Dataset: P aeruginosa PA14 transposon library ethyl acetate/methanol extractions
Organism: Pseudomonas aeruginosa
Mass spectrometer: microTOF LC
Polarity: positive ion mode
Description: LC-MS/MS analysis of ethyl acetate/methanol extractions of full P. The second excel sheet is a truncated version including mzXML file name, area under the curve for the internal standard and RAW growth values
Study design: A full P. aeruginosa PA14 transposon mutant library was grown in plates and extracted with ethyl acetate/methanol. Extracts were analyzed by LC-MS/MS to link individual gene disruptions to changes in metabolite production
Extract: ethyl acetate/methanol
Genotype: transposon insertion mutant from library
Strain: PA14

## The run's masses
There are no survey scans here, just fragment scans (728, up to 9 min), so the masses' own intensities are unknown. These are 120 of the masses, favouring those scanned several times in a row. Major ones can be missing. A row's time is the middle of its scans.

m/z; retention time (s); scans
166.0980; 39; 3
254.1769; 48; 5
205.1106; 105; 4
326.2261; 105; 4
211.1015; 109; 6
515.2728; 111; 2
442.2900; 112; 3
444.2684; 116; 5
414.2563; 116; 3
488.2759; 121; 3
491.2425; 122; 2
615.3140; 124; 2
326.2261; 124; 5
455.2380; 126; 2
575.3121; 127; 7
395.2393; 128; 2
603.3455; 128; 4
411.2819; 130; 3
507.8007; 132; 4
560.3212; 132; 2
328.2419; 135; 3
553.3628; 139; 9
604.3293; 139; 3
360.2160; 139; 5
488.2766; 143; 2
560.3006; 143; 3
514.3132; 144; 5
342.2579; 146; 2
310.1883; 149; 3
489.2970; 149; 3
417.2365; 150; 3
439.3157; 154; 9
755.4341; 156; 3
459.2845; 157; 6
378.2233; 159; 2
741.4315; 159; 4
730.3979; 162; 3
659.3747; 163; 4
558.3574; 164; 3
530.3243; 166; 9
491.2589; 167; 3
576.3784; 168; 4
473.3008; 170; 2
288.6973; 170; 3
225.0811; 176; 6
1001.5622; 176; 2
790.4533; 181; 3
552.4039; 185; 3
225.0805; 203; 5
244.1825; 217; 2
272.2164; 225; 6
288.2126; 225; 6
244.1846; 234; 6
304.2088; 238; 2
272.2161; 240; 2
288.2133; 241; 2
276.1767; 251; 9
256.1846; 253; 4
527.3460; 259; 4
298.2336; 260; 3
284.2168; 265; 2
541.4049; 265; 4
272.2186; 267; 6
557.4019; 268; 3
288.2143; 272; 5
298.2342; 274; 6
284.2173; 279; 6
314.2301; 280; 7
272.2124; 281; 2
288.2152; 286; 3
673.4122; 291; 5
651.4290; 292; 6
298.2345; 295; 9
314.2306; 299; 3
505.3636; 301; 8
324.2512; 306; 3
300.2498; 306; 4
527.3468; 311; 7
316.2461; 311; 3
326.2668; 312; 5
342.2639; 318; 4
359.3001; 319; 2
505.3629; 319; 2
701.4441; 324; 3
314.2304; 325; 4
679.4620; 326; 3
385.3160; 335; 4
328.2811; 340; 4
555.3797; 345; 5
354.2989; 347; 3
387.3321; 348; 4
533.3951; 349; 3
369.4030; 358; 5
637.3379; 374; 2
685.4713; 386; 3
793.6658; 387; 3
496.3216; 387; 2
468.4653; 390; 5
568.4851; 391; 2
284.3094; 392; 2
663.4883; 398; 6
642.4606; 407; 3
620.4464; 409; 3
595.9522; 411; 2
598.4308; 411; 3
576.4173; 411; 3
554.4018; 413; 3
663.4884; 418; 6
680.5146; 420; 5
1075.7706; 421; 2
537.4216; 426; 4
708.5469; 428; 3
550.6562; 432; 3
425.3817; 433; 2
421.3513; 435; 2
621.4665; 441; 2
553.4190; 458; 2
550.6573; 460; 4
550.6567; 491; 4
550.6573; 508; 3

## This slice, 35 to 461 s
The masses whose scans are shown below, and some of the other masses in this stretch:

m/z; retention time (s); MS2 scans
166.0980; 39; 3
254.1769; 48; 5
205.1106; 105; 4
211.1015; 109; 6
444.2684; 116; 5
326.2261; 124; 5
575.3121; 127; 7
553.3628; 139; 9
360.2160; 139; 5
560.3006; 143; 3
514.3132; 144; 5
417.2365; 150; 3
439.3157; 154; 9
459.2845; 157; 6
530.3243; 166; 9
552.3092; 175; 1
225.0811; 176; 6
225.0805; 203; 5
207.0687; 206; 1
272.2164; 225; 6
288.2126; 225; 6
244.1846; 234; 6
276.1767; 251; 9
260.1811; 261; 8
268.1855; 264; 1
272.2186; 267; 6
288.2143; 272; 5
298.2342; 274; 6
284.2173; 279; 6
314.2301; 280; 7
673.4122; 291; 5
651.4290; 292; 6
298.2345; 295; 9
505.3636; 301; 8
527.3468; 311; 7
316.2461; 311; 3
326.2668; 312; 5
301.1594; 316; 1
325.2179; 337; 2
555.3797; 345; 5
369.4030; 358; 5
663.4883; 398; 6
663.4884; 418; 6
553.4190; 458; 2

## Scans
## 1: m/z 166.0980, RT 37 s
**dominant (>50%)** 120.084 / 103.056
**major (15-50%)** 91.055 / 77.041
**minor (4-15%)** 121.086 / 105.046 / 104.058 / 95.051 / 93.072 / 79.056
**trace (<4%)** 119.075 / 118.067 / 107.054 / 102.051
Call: Ion formula probably C8H12N3O+. A better scan would help confirm this. Much of the strong signal is not assigned to this ion.

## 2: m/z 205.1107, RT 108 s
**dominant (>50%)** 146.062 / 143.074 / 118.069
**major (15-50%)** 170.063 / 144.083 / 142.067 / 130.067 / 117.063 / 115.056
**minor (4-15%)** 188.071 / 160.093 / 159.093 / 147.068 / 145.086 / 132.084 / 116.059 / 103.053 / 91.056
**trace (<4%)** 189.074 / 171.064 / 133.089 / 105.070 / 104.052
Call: Reads as calcium adduct ion (CaC6H19N3O2+).

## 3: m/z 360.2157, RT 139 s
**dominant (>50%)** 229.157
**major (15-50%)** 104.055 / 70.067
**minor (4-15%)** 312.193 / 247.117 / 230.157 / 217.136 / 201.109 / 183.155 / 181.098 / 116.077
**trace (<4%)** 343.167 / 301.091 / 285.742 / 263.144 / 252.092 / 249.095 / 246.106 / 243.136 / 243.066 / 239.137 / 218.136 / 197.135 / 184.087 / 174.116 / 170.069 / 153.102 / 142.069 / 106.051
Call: Ion formula probably C21H30NO4+. A better scan would help confirm this.
Assigned peaks:
- 312.193: C20H26NO2+ loss of CH4O2
- 230.157: C15H20NO+ loss of C6H10O3
- 229.157: C16H21O+ loss of C5H9NO3
- 70.067: C4H8N+

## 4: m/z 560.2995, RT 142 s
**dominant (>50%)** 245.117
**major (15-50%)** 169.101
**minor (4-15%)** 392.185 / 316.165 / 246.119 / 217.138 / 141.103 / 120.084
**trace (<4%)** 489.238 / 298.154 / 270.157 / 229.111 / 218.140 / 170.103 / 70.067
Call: Ion formula probably C24H42N5O10+. A better scan would help confirm this.
Chance of each structure for C24H41N5O10 [M+H]+:
- CCC(C)C(NC(=O)C(CCC(=O)O)NC(=O)C(N)C(C)O)C(=O)N1CCCC1C(=O)NC(C(=O)O)C(C)O (in silico), p=0.08
- CC(C)CC(NC(=O)C(CCC(=O)O)NC(=O)C(N)C(C)O)C(=O)N1CCCC1C(=O)NC(C(=O)O)C(C)O (in silico), p=0.05
- none of these, p=0.87
Assigned peaks:
- 316.165: C12H22N5O5+
- 245.117: C15H17O3+
- 169.101: C13H13+
- 141.103: C7H13N2O+

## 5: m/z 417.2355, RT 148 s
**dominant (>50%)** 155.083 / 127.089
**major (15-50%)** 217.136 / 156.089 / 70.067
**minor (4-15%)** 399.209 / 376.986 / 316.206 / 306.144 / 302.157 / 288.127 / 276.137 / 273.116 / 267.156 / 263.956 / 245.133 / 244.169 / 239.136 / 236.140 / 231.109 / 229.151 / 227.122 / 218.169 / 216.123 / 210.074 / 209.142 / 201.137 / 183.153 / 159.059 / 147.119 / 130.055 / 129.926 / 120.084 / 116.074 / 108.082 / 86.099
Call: Ion formula probably C18H33N4O7+. The call may need more than this one scan. Much of the strong signal is not assigned to this ion.

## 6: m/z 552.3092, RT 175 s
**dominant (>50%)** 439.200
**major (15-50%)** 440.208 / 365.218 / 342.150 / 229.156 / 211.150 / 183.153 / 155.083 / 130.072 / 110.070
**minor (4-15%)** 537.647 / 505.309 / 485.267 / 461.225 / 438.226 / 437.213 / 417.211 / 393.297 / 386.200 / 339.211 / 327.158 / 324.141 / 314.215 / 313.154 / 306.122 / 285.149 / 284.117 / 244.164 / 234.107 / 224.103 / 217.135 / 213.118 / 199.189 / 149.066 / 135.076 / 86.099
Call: Ion formula probably C26H42N5O8+. The call may need more than this one scan.
Assigned peaks:
- 461.225: C24H33N2O7+ loss of C2H9N3O
- 439.200: C23H27N4O5+
- 417.211: C21H29N4O5+ loss of C5H13NO3
- 285.149: C18H21O3+
- 244.164: C11H22N3O3+
- 234.107: C8H16N3O5+
- 224.103: C10H14N3O3+
- 217.135: C13H17N2O+
- 213.118: C5H17N4O5+
- 211.150: C16H19+
- 135.076: C4H11N2O3+
- 110.070: C5H8N3+

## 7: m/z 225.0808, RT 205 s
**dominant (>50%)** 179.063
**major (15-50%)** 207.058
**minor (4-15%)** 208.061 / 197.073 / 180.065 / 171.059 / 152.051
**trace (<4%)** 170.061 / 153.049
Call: Ion formula probably C12H9N4O+. Much of the strong signal is not assigned to this ion.

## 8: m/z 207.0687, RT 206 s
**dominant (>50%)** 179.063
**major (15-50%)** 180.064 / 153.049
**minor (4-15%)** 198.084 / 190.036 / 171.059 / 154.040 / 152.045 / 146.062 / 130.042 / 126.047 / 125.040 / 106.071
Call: Reads as calcium adduct ion (CaC6H14N3ONa+).

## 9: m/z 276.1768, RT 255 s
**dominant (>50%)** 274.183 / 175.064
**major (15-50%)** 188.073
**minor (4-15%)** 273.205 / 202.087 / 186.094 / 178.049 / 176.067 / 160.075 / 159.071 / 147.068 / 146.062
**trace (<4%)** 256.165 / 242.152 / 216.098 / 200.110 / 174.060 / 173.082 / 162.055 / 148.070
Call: Reads as calcium adduct ion (CaC16H28O+).

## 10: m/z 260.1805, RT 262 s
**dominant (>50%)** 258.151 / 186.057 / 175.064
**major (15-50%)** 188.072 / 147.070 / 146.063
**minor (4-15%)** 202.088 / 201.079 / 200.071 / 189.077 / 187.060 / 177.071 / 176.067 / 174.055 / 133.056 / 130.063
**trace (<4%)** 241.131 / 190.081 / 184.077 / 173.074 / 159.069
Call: Reads as calcium adduct ion (CaC11H28N2O2+).

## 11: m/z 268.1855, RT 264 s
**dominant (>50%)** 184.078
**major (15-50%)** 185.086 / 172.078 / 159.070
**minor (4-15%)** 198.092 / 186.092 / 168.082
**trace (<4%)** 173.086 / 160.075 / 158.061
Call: Reads as calcium adduct ion (CaC13H28N2O+).

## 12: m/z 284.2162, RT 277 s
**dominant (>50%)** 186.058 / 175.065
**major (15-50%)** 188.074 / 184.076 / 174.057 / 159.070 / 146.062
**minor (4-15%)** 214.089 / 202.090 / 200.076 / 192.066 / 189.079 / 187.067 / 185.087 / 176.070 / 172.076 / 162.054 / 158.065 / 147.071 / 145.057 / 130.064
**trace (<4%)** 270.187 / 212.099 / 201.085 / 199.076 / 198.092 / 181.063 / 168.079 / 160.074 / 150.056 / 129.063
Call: Reads as calcium adduct ion (CaC14H32N2O+). A better scan would help confirm this.

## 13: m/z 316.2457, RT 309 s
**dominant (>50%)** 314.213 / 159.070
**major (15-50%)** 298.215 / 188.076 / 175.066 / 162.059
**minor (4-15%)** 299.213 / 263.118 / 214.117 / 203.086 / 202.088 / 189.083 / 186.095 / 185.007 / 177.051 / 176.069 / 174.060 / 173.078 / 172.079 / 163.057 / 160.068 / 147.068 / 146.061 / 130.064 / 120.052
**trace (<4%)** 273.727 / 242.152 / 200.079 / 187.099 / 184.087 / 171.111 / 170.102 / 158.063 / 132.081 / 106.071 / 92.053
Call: Reads as calcium adduct ion (CaC15H36N2O2+).

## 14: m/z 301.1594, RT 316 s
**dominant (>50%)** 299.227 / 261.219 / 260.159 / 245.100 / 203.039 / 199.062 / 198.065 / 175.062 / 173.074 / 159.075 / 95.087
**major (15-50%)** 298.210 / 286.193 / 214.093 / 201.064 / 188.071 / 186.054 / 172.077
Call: Ion formula probably C20H22NaO+. This ion alone may not settle the call.

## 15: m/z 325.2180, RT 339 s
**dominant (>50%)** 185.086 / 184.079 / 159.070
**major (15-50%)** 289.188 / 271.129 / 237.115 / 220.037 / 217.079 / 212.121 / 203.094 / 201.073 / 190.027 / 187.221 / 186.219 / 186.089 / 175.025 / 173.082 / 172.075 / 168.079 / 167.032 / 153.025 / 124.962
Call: Ion formula probably C22H29O2+. This ion alone may not settle the call. Much of the strong signal is not assigned to this ion.

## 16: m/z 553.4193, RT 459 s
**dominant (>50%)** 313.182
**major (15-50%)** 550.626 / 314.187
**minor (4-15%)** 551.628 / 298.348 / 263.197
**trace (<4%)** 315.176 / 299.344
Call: Ion formula probably C34H58NaO4+. A better scan would help confirm this. Much of the strong signal is not assigned to this ion.

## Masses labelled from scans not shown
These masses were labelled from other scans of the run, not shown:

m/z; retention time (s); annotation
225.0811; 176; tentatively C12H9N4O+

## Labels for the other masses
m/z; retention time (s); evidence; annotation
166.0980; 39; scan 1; tentatively C8H12N3O+ (the spectrum may be mixed)
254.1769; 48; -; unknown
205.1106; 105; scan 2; probably a calcium adduct ion
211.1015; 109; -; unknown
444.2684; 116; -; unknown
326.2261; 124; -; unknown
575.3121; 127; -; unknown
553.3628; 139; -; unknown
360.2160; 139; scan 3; tentatively C21H30NO4+
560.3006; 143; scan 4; tentatively C24H42N5O10+
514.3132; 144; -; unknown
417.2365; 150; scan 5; tentatively C18H33N4O7+ (the spectrum may be mixed)
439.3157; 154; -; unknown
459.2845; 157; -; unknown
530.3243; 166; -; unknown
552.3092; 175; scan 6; tentatively C26H42N5O8+
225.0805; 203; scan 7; tentatively C12H9N4O+ (the spectrum may be mixed)
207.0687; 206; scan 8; probably a calcium adduct ion
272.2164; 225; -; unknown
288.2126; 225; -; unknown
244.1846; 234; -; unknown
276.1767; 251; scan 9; probably a calcium adduct ion
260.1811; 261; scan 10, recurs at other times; probably a calcium adduct ion (perhaps background, or a peak's tail)
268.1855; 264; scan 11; probably a calcium adduct ion
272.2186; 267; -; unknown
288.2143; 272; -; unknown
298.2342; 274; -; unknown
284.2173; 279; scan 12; probably a calcium adduct ion
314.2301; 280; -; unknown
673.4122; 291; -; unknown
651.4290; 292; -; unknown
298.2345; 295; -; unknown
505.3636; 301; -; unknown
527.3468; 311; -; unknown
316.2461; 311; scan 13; probably a calcium adduct ion
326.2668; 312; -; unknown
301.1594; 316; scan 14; tentatively C20H22NaO+
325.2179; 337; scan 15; tentatively C22H29O2+ (the spectrum may be mixed)
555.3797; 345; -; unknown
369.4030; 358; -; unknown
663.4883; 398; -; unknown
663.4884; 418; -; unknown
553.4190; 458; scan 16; tentatively C34H58NaO4+ (the spectrum may be mixed)